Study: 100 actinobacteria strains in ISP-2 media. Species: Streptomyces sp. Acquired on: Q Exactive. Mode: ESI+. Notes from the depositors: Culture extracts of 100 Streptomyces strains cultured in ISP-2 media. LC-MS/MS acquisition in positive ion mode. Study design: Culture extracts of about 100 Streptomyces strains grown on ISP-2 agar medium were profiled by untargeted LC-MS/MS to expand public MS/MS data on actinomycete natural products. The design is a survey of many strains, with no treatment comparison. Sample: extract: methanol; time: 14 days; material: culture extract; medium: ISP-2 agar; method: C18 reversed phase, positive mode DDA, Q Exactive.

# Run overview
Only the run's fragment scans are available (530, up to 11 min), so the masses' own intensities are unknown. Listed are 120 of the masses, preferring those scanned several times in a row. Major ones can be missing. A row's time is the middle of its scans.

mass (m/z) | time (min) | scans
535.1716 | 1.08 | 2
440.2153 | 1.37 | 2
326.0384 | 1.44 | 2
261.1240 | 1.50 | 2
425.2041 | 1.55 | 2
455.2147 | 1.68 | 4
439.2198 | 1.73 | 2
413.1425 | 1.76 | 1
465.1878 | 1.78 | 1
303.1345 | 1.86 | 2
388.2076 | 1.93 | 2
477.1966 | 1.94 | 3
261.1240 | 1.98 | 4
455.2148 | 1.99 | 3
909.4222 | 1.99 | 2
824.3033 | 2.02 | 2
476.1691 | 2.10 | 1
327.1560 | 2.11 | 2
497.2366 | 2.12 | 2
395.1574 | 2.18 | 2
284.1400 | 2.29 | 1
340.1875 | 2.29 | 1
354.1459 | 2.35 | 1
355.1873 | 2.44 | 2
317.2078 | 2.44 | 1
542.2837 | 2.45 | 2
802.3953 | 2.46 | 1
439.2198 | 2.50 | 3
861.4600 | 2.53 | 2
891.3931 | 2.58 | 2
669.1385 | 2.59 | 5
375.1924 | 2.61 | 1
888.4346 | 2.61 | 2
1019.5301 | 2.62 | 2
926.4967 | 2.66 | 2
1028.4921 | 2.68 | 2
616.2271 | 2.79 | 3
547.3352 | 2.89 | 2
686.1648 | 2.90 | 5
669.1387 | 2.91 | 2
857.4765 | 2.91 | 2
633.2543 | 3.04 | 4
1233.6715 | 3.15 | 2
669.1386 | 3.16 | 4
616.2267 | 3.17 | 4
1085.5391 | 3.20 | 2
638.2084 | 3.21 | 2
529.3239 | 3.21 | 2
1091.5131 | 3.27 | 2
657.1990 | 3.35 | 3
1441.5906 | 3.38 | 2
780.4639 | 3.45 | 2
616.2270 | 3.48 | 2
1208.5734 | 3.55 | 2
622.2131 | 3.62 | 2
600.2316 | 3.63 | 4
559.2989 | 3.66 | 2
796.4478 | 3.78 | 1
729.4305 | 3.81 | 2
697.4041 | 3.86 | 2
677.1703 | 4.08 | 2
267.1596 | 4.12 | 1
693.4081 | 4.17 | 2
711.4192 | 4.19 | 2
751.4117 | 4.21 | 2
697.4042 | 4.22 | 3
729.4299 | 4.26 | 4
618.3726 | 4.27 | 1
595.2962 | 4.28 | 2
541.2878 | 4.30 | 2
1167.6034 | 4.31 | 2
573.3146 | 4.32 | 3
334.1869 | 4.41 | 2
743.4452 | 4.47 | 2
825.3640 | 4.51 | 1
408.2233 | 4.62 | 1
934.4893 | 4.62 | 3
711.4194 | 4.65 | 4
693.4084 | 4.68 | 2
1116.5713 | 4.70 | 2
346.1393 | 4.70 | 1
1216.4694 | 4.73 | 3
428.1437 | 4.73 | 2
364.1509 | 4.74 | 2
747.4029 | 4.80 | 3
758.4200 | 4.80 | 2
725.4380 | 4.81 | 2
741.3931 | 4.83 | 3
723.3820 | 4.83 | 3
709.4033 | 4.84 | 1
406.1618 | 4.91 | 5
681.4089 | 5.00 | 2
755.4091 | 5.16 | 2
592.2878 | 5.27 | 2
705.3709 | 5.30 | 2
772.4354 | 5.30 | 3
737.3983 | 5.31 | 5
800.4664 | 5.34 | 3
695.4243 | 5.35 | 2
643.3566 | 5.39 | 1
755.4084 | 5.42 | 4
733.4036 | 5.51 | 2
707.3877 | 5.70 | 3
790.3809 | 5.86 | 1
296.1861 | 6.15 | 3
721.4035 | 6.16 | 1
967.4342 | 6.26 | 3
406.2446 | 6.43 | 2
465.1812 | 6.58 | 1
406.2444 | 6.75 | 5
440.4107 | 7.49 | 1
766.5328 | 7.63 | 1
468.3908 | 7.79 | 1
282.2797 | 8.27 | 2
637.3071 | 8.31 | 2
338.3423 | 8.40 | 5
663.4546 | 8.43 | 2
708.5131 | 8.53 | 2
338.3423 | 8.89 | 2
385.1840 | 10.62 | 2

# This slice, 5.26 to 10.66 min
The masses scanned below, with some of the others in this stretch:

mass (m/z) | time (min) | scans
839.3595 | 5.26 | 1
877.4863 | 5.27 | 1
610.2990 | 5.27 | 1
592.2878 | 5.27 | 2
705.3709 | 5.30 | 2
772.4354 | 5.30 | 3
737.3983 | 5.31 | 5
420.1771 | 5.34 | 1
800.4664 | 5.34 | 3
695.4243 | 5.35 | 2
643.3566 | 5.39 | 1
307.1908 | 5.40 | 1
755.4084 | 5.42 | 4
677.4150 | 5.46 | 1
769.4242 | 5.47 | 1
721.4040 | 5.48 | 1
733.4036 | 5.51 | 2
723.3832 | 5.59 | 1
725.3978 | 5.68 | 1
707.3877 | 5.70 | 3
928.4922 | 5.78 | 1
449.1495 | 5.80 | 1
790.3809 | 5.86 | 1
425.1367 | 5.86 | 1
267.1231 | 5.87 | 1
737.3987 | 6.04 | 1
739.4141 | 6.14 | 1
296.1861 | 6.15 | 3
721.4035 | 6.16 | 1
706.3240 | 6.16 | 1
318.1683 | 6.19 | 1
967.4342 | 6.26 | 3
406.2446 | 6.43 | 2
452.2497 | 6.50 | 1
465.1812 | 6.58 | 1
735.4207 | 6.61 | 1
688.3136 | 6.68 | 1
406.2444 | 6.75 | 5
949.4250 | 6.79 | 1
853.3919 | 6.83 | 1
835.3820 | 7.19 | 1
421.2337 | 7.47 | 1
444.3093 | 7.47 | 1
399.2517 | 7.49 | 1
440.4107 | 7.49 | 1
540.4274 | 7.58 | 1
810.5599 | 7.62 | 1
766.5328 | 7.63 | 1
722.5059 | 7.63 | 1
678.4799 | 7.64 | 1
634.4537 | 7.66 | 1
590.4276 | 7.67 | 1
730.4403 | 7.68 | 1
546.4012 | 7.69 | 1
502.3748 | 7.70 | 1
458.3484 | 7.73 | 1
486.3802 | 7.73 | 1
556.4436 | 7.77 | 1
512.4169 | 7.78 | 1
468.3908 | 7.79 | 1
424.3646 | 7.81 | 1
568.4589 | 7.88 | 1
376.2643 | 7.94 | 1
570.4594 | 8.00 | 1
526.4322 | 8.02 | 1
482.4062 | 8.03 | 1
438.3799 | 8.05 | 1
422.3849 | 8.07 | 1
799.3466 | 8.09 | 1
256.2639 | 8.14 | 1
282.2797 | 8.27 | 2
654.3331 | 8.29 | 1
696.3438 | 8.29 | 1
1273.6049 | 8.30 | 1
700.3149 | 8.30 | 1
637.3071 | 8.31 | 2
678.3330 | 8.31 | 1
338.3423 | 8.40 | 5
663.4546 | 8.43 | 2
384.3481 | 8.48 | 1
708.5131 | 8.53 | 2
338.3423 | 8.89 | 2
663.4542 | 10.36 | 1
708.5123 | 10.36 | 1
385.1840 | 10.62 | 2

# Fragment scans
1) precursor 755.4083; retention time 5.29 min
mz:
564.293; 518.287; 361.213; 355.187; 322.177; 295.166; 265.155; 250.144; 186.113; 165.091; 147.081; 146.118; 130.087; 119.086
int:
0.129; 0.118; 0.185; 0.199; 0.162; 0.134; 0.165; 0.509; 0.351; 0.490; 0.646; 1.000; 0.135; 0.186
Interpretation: Small ions: 146.118 C7H16NO2+, 130.087 C6H12NO2+, 119.086 C9H11+.

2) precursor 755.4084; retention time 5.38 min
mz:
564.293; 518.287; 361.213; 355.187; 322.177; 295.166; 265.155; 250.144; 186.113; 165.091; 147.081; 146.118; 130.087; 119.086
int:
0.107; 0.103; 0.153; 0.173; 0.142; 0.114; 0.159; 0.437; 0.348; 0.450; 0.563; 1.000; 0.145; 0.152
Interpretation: Small ions: 146.118 C7H16NO2+, 130.087 C6H12NO2+, 119.086 C9H11+.

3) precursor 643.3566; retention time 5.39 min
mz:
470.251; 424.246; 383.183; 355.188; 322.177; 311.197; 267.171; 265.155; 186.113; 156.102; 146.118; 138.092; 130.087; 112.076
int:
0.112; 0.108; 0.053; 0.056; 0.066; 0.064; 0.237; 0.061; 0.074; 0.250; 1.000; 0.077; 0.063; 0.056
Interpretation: Small ions: 156.102 C8H14NO2+, 146.118 C7H16NO2+, 138.092 C8H12NO+, 130.087 C6H12NO2+, 112.076 C6H10NO+.

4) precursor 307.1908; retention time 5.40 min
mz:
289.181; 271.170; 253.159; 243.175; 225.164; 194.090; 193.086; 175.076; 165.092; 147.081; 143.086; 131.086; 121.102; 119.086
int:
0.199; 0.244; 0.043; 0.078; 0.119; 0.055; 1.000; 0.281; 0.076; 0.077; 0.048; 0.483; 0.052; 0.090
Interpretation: Ion formula C18H27O4+; adduct and structure open. Estimated probability 0.98.
Peak assignments:
- 289.181 = C18H25O3+ loss of H2O
- 271.170 = C18H23O2+ loss of 2 H2O
- 253.159 = C18H21O+ loss of 3 H2O
- 243.175 = C17H23O+ loss of CH2O2 + H2O
- 225.164 = C17H21+
- 193.086 = C11H13O3+
- 175.076 = C11H11O2+
- 165.092 = C10H13O2+
- 147.081 = C10H11O+
- 143.086 = C11H11+
- 131.086 = C10H11+
- 121.102 = C9H13+
- 119.086 = C9H11+

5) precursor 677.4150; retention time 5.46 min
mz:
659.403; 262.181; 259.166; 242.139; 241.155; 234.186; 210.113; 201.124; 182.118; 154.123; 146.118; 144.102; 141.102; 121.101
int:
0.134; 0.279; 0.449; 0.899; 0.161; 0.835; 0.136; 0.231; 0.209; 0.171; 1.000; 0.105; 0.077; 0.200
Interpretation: Formula candidates: C40H57N2O7+, score 0.18. Losses from the precursor: H2O to 659.403. Small ions: 154.123 C9H16NO+, 146.118 C7H16NO2+, 144.102 C7H14NO2+, 141.102 C7H13N2O+, 121.101 C9H13+.

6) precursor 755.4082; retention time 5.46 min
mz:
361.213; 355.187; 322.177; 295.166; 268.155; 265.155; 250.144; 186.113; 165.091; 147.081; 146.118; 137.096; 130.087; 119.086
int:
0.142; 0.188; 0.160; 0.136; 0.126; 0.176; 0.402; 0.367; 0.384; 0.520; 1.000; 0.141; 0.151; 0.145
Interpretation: Small ions: 146.118 C7H16NO2+, 137.096 C9H13O+, 130.087 C6H12NO2+, 119.086 C9H11+.

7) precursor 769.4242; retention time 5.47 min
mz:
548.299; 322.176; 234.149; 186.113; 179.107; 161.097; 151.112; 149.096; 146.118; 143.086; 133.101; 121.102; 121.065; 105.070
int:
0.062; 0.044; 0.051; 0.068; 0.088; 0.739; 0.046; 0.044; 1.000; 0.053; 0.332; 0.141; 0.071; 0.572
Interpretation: Small ions: 146.118 C7H16NO2+, 143.086 C11H11+, 133.101 C10H13+, 121.102 C9H13+, 121.065 C8H9O+, 105.070 C8H9+.

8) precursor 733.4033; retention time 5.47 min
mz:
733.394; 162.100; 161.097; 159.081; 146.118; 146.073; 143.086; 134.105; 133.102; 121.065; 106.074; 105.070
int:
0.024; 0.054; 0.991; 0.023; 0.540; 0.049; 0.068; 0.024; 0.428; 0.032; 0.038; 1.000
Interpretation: Small ions: 146.118 C7H16NO2+, 143.086 C11H11+, 133.102 C10H13+, 105.070 C8H9+.

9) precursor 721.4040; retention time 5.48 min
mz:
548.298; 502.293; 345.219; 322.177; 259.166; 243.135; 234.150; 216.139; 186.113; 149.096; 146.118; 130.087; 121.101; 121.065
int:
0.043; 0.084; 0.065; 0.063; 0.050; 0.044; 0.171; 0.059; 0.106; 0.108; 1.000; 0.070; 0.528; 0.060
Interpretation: Small ions: 149.096 C10H13O+, 146.118 C7H16NO2+, 130.087 C6H12NO2+, 121.101 C9H13+, 121.065 C8H9O+.

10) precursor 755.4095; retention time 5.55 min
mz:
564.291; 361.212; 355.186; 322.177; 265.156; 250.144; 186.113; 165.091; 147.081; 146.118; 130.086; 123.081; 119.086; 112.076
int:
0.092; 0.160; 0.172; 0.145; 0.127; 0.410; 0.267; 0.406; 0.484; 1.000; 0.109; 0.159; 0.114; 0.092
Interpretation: Small ions: 146.118 C7H16NO2+, 130.086 C6H12NO2+, 123.081 C8H11O+, 119.086 C9H11+, 112.076 C6H10NO+.

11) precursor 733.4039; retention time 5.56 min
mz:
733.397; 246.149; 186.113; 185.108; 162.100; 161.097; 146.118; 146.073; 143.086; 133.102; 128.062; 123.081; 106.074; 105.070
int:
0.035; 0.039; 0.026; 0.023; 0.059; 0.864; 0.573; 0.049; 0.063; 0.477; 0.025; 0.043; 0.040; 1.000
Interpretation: Small ions: 146.118 C7H16NO2+, 143.086 C11H11+, 133.102 C10H13+, 105.070 C8H9+.

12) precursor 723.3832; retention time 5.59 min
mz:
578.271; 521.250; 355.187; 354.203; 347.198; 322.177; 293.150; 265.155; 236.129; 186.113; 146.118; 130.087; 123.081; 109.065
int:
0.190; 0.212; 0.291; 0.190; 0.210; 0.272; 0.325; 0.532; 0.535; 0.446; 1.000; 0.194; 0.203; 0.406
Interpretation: Formula candidates: C38H56N2NaO10+, score 0.09. Small ions: 146.118 C7H16NO2+, 130.087 C6H12NO2+, 123.081 C8H11O+, 109.065 C7H9O+.

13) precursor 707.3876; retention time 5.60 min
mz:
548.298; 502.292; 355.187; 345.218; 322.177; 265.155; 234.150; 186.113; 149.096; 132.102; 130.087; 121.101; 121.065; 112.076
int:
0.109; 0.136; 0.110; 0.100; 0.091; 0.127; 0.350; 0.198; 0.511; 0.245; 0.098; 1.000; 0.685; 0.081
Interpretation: Small ions: 149.096 C10H13O+, 132.102 C6H14NO2+, 130.087 C6H12NO2+, 121.101 C9H13+, 121.065 C8H9O+.

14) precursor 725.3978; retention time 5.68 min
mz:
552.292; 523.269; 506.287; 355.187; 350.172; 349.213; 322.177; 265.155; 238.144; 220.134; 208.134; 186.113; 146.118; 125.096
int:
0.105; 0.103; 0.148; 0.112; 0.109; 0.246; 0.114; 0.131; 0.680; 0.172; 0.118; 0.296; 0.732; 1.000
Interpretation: Small ions: 146.118 C7H16NO2+, 125.096 C8H13O+.

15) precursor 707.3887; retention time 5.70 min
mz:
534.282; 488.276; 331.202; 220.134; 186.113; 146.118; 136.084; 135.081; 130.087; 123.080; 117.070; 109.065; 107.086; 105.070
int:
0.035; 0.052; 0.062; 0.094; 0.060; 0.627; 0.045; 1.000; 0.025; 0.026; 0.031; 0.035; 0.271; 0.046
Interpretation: Small ions: 146.118 C7H16NO2+, 135.081 C9H11O+, 107.086 C8H11+.

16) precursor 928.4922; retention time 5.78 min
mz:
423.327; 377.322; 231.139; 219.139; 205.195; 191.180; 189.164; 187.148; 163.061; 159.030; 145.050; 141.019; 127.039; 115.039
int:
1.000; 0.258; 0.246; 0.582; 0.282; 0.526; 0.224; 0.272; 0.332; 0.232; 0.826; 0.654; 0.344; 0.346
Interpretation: Likely formula C46H70O18 ([M+NH4]+, ion C46H74NO18+). Estimated probability 0.99.
Peak assignments:
- 423.327 = C29H43O2+
- 377.322 = C28H41+
- 231.139 = C15H19O2+
- 219.139 = C14H19O2+
- 205.195 = C15H25+
- 191.180 = C14H23+
- 189.164 = C14H21+
- 187.148 = C14H19+
- 163.061 = C6H11O5+
- 159.030 = C6H7O5+
- 145.050 = C6H9O4+
- 141.019 = C6H5O4+
- 127.039 = C6H7O3+
- 115.039 = C5H7O3+

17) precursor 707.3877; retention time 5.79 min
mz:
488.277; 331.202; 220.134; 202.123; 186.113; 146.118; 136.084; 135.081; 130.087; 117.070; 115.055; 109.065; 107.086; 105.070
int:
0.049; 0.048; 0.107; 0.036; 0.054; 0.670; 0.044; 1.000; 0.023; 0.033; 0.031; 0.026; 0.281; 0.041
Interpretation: Small ions: 146.118 C7H16NO2+, 135.081 C9H11O+, 107.086 C8H11+.

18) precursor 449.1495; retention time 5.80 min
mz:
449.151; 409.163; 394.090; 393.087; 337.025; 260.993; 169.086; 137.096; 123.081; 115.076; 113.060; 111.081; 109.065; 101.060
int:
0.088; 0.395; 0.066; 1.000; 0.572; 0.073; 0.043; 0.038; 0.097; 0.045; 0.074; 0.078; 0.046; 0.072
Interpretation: Losses from the precursor: C4H8 to 393.087. Small ions: 123.081 C8H11O+, 113.060 C6H9O2+, 111.081 C7H11O+, 101.060 C5H9O2+.

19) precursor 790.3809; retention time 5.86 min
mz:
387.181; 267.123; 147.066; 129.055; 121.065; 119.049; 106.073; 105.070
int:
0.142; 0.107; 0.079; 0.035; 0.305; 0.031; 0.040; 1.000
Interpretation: Best ion formula, uncertain: C44H56NO12+. This ion alone may not settle the call. Estimated probability 0.67.
Peak assignments:
- 387.181 = C22H27O6+
- 267.123 = C14H19O5+
- 147.066 = C6H11O4+
- 121.065 = C8H9O+
- 105.070 = C8H9+

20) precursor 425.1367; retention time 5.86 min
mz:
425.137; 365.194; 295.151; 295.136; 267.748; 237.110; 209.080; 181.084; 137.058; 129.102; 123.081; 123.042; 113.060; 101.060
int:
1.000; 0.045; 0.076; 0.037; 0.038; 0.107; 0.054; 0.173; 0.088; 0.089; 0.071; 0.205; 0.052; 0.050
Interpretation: Small ions: 129.102 C6H13N2O+, 123.081 C8H11O+, 113.060 C6H9O2+, 101.060 C5H9O2+.

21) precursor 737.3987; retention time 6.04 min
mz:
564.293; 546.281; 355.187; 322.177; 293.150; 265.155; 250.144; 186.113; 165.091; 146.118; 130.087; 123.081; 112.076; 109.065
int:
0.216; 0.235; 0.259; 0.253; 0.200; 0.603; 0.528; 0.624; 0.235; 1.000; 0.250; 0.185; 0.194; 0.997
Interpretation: Small ions: 146.118 C7H16NO2+, 130.087 C6H12NO2+, 123.081 C8H11O+, 112.076 C6H10NO+, 109.065 C7H9O+.

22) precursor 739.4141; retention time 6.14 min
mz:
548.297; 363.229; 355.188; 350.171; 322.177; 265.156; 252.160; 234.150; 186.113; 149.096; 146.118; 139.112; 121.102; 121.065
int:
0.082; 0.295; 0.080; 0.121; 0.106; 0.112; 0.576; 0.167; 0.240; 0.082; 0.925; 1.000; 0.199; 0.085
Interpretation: Small ions: 149.096 C10H13O+, 146.118 C7H16NO2+, 139.112 C9H15O+, 121.102 C9H13+, 121.065 C8H9O+.

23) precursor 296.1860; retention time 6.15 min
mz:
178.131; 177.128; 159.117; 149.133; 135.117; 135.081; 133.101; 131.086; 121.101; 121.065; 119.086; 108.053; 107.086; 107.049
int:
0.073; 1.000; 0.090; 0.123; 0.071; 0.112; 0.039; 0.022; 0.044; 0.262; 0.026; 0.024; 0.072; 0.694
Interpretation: Ion formula C16H26NO4+; adduct and structure open. Estimated probability 0.99.
Peak assignments:
- 177.128 = C12H17O+
- 159.117 = C12H15+
- 149.133 = C11H17+
- 135.117 = C10H15+
- 135.081 = C9H11O+
- 121.101 = C9H13+
- 121.065 = C8H9O+
- 107.086 = C8H11+
- 107.049 = C7H7O+

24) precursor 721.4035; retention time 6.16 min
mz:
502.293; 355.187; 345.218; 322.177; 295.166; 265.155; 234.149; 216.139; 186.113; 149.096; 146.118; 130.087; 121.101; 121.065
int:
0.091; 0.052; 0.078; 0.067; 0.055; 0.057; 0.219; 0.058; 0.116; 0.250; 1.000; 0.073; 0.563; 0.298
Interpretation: Small ions: 149.096 C10H13O+, 146.118 C7H16NO2+, 130.087 C6H12NO2+, 121.101 C9H13+, 121.065 C8H9O+.

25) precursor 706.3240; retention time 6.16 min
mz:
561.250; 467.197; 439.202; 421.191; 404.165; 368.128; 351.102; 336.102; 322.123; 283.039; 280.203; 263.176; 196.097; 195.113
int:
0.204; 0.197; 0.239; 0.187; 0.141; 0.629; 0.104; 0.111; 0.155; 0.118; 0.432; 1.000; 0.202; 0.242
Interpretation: Best ion formula, uncertain: C40H44N5O7+. Estimated probability 0.69.
Peak assignments:
- 561.250 = C34H33N4O4+
- 467.197 = C29H27N2O4+
- 439.202 = C28H27N2O3+
- 421.191 = C28H25N2O2+
- 404.165 = C28H22NO2+
- 368.128 = C24H18NO3+
- 351.102 = C24H15O3+
- 336.102 = C23H14NO2+
- 322.123 = C23H16NO+
- 280.203 = C15H26N3O2+
- 263.176 = C15H23N2O2+
- 196.097 = C10H14NO3+
- 195.113 = C10H15N2O2+

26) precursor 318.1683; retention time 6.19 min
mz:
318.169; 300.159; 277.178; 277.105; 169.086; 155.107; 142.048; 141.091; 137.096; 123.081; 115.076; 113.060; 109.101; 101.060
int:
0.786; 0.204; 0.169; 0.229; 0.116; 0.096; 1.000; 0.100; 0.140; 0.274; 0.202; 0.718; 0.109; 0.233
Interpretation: Likely formula C16H25NO4 ([M+Na]+, ion C16H25NNaO4+). This ion alone may not settle the call. Estimated probability 0.76.
Peak assignments:
- 318.169 = C16H25NNaO4+ (precursor)
- 300.159 = C16H23NNaO3+ loss of H2O
- 169.086 = C9H13O3+
- 155.107 = C9H15O2+
- 142.048 = C4H9NNaO3+
- 141.091 = C8H13O2+
- 137.096 = C9H13O+
- 123.081 = C8H11O+
- 115.076 = C6H11O2+
- 113.060 = C6H9O2+
- 109.101 = C8H13+
- 101.060 = C5H9O2+

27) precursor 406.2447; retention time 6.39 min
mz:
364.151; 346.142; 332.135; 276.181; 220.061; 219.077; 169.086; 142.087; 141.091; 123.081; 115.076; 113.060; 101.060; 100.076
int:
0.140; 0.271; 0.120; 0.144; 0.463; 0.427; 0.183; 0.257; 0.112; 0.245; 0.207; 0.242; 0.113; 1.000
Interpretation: Small ions: 142.087 C7H12NO2+, 141.091 C8H13O2+, 123.081 C8H11O+, 115.076 C6H11O2+, 113.060 C6H9O2+, 101.060 C5H9O2+, 100.076 C5H10NO+.

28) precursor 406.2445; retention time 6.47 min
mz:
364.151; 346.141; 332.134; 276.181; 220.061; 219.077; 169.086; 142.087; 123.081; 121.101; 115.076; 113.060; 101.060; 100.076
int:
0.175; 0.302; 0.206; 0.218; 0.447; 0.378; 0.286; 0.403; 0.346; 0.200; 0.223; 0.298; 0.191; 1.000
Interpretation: Small ions: 142.087 C7H12NO2+, 123.081 C8H11O+, 121.101 C9H13+, 115.076 C6H11O2+, 113.060 C6H9O2+, 101.060 C5H9O2+, 100.076 C5H10NO+.

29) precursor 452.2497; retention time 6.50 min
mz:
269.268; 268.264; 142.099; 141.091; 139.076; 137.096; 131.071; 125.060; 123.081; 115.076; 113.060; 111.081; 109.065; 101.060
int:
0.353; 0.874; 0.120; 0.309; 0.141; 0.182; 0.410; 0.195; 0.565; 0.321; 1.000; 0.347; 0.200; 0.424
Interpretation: Best ion formula, uncertain: C20H38NO10+. This ion alone may not settle the call. Estimated probability 0.70.
Peak assignments:
- 268.264 = C17H34NO+
- 141.091 = C8H13O2+
- 139.076 = C8H11O2+
- 137.096 = C9H13O+
- 131.071 = C6H11O3+
- 125.060 = C7H9O2+
- 123.081 = C8H11O+
- 115.076 = C6H11O2+
- 113.060 = C6H9O2+
- 111.081 = C7H11O+
- 109.065 = C7H9O+
- 101.060 = C5H9O2+

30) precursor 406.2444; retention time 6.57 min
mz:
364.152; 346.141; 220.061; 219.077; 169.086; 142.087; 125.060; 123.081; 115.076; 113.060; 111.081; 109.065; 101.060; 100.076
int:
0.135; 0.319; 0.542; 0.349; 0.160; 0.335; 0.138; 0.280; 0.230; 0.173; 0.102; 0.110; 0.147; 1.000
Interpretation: Small ions: 142.087 C7H12NO2+, 125.060 C7H9O2+, 123.081 C8H11O+, 115.076 C6H11O2+, 113.060 C6H9O2+, 111.081 C7H11O+, 109.065 C7H9O+, 101.060 C5H9O2+, 100.076 C5H10NO+.

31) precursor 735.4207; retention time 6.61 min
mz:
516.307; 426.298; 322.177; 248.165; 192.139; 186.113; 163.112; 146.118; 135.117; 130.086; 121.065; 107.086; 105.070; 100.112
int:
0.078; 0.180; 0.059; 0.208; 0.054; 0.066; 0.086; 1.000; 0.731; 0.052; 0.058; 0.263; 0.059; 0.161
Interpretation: Small ions: 163.112 C11H15O+, 146.118 C7H16NO2+, 135.117 C10H15+, 130.086 C6H12NO2+, 121.065 C8H9O+, 107.086 C8H11+, 105.070 C8H9+, 100.112 C6H14N+.

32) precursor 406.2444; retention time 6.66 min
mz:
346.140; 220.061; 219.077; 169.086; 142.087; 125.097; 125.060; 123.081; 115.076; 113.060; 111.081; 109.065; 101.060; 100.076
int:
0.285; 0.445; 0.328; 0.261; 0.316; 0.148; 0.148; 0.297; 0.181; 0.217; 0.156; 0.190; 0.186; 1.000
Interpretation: Small ions: 142.087 C7H12NO2+, 125.097 C8H13O+, 125.060 C7H9O2+, 123.081 C8H11O+, 115.076 C6H11O2+, 113.060 C6H9O2+, 111.081 C7H11O+, 109.065 C7H9O+, 101.060 C5H9O2+, 100.076 C5H10NO+.

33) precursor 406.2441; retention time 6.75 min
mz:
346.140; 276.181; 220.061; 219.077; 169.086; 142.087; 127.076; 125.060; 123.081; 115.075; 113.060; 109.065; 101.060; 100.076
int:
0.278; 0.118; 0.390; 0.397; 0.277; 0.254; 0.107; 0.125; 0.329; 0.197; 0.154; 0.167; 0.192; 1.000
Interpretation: Small ions: 142.087 C7H12NO2+, 127.076 C7H11O2+, 125.060 C7H9O2+, 123.081 C8H11O+, 115.075 C6H11O2+, 113.060 C6H9O2+, 109.065 C7H9O+, 101.060 C5H9O2+, 100.076 C5H10NO+.

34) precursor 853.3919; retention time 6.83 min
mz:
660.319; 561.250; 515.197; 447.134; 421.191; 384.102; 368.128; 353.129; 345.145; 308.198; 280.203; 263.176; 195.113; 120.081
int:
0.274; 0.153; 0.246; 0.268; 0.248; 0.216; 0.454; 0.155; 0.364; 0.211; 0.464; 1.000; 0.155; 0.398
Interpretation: Small ions: 120.081 C8H10N+.

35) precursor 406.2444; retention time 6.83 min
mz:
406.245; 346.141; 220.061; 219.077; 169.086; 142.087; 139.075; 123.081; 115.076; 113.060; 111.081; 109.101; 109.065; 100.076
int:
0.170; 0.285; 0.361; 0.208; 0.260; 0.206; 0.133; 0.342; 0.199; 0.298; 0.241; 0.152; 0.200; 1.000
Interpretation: Small ions: 142.087 C7H12NO2+, 123.081 C8H11O+, 115.076 C6H11O2+, 113.060 C6H9O2+, 111.081 C7H11O+, 109.101 C8H13+, 109.065 C7H9O+, 100.076 C5H10NO+.

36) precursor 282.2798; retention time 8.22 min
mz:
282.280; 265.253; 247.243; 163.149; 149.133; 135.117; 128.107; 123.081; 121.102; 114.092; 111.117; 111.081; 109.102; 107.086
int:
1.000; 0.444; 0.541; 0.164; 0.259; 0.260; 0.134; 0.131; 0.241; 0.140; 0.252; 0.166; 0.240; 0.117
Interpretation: Tentatively the lipid FA 18:1 amide (C18H35NO, [M+H]+). Estimated probability 0.52.
Peak assignments:
- 282.280 = C18H36NO+ (precursor)
- 265.253 = C18H33O+ loss of NH3
- 247.243 = C18H31+ loss of H2O + NH3
- 149.133 = C11H17+
- 135.117 = C10H15+
- 128.107 = C7H14NO+
- 123.081 = C8H11O+
- 121.102 = C9H13+
- 114.092 = C6H12NO+
- 111.117 = C8H15+
- 111.081 = C7H11O+
- 109.102 = C8H13+
- 107.086 = C8H11+

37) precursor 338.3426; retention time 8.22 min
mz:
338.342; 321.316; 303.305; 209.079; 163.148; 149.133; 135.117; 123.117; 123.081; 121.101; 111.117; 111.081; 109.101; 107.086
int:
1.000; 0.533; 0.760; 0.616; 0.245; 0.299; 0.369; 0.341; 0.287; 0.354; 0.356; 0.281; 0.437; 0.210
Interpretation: Tentatively the lipid FA 22:1 amide (C22H43NO, [M+H]+). Estimated probability 0.58.
Peak assignments:
- 338.342 = C22H44NO+ (precursor)
- 321.316 = C22H41O+ loss of NH3
- 303.305 = C22H39+ loss of H2O + NH3
- 163.148 = C12H19+
- 149.133 = C11H17+
- 135.117 = C10H15+
- 123.117 = C9H15+
- 123.081 = C8H11O+
- 121.101 = C9H13+
- 111.117 = C8H15+
- 111.081 = C7H11O+
- 109.101 = C8H13+
- 107.086 = C8H11+

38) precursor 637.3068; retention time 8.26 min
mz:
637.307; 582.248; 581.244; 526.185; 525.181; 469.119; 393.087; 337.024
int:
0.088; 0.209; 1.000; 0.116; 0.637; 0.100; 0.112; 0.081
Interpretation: Best ion formula, uncertain: C33H51O8P2+. Estimated probability 0.58.
Chance of each structure for C33H50O8P2 [M+H]+:
- CC(C)(C)c1ccc(OP2(=O)OCC3(CO2)COP(=O)(Oc2ccc(C(C)(C)C)cc2C(C)(C)C)OC3)c(C(C)(C)C)c1 (47%)
- something else (53%)
Peak assignments:
- 637.307 = C33H51O8P2+ (precursor)
- 581.244 = C29H43O8P2+ loss of C4H8
- 525.181 = C25H35O8P2+
- 469.119 = C21H27O8P2+
- 393.087 = C15H23O8P2+

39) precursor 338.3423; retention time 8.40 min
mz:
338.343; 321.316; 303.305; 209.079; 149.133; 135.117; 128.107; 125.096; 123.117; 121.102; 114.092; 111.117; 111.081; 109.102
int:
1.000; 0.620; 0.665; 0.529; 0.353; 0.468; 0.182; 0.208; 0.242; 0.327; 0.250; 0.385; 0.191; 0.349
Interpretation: Tentatively the lipid FA 22:1 amide (C22H43NO, [M+H]+). Estimated probability 0.59.
Peak assignments:
- 338.343 = C22H44NO+ (precursor)
- 321.316 = C22H41O+ loss of NH3
- 303.305 = C22H39+ loss of H2O + NH3
- 149.133 = C11H17+
- 135.117 = C10H15+
- 128.107 = C7H14NO+
- 125.096 = C8H13O+
- 123.117 = C9H15+
- 121.102 = C9H13+
- 114.092 = C6H12NO+
- 111.117 = C8H15+
- 111.081 = C7H11O+
- 109.102 = C8H13+

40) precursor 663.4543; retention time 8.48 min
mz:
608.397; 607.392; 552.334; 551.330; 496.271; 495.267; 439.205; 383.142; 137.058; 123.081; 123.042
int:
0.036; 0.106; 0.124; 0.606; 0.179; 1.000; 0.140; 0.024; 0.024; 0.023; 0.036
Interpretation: Likely Tris(2,4-di-tert-butylphenyl)phosphate, CC(C)(C)c1ccc(OP(=O)(Oc2ccc(C(C)(C)C)cc2C(C)(C)C)Oc2ccc(C(C)(C)C)cc2C(C)(C)C)c(C(C)(C)C)c1 (C42H63O4P, [M+H]+). Estimated probability 0.82. Likely class: Organic phosphoric acids and derivatives.
Chance of each structure for C42H63O4P [M+H]+:
- Tris(2,4-di-tert-butylphenyl)phosphate, CC(C)(C)c1ccc(OP(=O)(Oc2ccc(C(C)(C)C)cc2C(C)(C)C)Oc2ccc(C(C)(C)C)cc2C(C)(C)C)c(C(C)(C)C)c1 (82%)
- something else (18%)
Peak assignments:
- 607.392 = C38H56O4P+ loss of C4H8
- 551.330 = C34H48O4P+
- 495.267 = C30H40O4P+
- 439.205 = C26H32O4P+

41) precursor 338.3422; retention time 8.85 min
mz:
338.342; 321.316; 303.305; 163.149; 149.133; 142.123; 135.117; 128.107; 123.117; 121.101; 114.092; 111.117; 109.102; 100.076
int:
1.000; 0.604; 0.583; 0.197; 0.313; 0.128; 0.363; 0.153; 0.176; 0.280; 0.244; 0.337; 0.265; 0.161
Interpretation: Likely formula C22H43NO ([M+H]+, ion C22H44NO+). Estimated probability 0.97.
Peak assignments:
- 338.342 = C22H44NO+ (precursor)
- 321.316 = C22H41O+ loss of NH3
- 303.305 = C22H39+ loss of H2O + NH3
- 163.149 = C12H19+
- 149.133 = C11H17+
- 142.123 = C8H16NO+
- 135.117 = C10H15+
- 128.107 = C7H14NO+
- 123.117 = C9H15+
- 121.101 = C9H13+
- 114.092 = C6H12NO+
- 111.117 = C8H15+
- 109.102 = C8H13+
- 100.076 = C5H10NO+

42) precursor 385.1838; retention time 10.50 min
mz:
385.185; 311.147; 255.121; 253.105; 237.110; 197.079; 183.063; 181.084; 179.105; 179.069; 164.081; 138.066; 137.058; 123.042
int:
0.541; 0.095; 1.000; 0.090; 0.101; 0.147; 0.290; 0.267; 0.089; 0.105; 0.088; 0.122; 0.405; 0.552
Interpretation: Best ion formula, uncertain: C17H30NaO8+. Estimated probability 0.60.
Peak assignments:
- 385.185 = C17H30NaO8+ (precursor)
- 255.121 = C11H20NaO5+
- 253.105 = C11H18NaO5+
- 237.110 = C11H18NaO4+
- 197.079 = C8H14NaO4+
- 183.063 = C7H12NaO4+
- 181.084 = C8H14NaO3+
- 179.105 = C9H16NaO2+
- 179.069 = C8H12NaO3+
- 137.058 = C6H10NaO2+
- 123.042 = C5H8NaO2+

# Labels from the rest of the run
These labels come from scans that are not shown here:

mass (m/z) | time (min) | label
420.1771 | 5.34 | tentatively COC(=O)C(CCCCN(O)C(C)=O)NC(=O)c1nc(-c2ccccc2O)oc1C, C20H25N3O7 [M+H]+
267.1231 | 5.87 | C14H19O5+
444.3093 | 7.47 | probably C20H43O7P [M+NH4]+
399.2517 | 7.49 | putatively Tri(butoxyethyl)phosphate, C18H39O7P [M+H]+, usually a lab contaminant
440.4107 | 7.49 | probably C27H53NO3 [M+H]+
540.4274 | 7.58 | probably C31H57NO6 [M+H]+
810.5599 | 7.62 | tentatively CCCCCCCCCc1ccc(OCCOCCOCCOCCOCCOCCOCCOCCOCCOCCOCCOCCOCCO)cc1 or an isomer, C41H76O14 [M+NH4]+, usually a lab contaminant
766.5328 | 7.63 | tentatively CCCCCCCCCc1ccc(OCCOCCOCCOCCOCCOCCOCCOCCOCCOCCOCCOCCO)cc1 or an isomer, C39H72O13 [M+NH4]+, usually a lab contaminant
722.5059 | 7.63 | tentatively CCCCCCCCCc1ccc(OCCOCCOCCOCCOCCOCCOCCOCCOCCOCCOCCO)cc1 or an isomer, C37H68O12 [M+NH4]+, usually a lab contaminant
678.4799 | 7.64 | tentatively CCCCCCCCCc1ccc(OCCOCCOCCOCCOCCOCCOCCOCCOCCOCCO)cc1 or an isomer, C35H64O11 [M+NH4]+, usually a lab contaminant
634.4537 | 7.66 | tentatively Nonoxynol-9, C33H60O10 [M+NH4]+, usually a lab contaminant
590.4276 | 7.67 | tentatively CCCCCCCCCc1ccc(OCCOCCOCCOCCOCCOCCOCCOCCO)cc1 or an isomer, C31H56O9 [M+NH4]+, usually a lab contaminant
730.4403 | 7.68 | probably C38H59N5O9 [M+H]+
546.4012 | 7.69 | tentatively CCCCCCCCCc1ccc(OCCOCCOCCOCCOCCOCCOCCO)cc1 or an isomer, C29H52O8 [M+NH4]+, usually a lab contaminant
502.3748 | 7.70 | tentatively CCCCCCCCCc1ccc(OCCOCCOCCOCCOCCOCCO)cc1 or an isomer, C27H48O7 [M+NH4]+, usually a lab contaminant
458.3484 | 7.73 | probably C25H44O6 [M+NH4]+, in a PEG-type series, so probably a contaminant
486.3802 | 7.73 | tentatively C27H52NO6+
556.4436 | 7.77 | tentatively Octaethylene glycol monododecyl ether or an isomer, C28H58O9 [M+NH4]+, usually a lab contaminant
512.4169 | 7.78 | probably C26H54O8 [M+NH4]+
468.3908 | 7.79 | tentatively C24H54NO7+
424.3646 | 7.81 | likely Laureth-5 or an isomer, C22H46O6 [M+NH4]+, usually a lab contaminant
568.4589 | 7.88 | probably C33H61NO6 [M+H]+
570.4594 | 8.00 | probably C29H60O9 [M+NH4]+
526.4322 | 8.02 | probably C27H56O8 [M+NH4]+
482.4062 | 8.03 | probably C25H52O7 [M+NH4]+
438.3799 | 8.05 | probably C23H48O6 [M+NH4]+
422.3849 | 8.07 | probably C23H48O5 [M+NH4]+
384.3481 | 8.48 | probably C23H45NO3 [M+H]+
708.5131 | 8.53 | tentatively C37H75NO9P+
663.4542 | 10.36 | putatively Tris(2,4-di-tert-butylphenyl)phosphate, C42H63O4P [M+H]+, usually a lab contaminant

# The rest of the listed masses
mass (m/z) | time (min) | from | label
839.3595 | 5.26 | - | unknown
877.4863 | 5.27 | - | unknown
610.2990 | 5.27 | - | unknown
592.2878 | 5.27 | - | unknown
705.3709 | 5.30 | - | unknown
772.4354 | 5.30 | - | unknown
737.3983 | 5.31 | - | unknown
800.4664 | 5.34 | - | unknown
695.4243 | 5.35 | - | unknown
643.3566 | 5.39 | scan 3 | unknown
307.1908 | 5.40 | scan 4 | C18H27O4+
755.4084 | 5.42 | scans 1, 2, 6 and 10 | unknown
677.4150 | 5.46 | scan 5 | unknown
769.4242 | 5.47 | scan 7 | unknown
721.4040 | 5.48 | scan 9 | unknown
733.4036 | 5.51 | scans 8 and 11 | unknown
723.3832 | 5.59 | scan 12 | unknown
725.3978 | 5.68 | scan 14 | unknown
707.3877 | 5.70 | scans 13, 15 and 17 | unknown
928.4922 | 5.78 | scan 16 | probably C46H70O18 [M+NH4]+
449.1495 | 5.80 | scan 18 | unknown
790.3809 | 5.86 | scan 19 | tentatively C44H56NO12+
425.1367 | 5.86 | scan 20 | unknown
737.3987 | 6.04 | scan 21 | unknown
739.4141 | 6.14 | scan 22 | unknown
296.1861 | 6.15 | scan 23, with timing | probably [M+H]+ of the molecule that gives 318.1683 (C16H25NO4)
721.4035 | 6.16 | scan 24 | unknown
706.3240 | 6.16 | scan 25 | tentatively C40H44N5O7+
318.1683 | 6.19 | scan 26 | probably C16H25NO4 [M+Na]+
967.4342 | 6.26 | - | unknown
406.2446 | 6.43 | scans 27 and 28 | unknown
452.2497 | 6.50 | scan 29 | tentatively C20H38NO10+
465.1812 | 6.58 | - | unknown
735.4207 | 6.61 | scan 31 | unknown
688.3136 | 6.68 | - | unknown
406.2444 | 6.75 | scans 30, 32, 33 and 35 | unknown
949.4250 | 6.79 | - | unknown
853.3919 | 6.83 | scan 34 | unknown
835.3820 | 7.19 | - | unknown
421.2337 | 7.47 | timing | probably [M+Na]+ of the molecule that gives 399.2517 (putatively Tri(butoxyethyl)phosphate), usually a lab contaminant
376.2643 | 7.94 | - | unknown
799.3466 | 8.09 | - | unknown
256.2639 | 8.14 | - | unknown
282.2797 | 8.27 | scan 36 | tentatively FA 18:1 amide, C18H35NO [M+H]+, usually a lab contaminant
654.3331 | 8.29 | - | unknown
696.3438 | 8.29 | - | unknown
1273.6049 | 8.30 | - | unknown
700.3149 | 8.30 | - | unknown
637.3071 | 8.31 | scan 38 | tentatively C33H51O8P2+
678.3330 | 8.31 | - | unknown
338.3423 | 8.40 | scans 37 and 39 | tentatively FA 22:1 amide, C22H43NO [M+H]+, usually a lab contaminant
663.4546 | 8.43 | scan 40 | likely Tris(2,4-di-tert-butylphenyl)phosphate, C42H63O4P [M+H]+, usually a lab contaminant
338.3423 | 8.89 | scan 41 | probably C22H43NO [M+H]+
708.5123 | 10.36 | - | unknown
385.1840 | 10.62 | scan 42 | tentatively C17H30NaO8+

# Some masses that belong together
- At 6.19 min, 2 masses probably come from one molecule, C16H25NO4: 318.1683 [M+Na]+ and 296.1861 [M+H]+.
- At 7.49 min, 2 masses probably come from one molecule, putatively Tri(butoxyethyl)phosphate (C18H39O7P), usually a lab contaminant: 399.2517 [M+H]+ and 421.2337 [M+Na]+.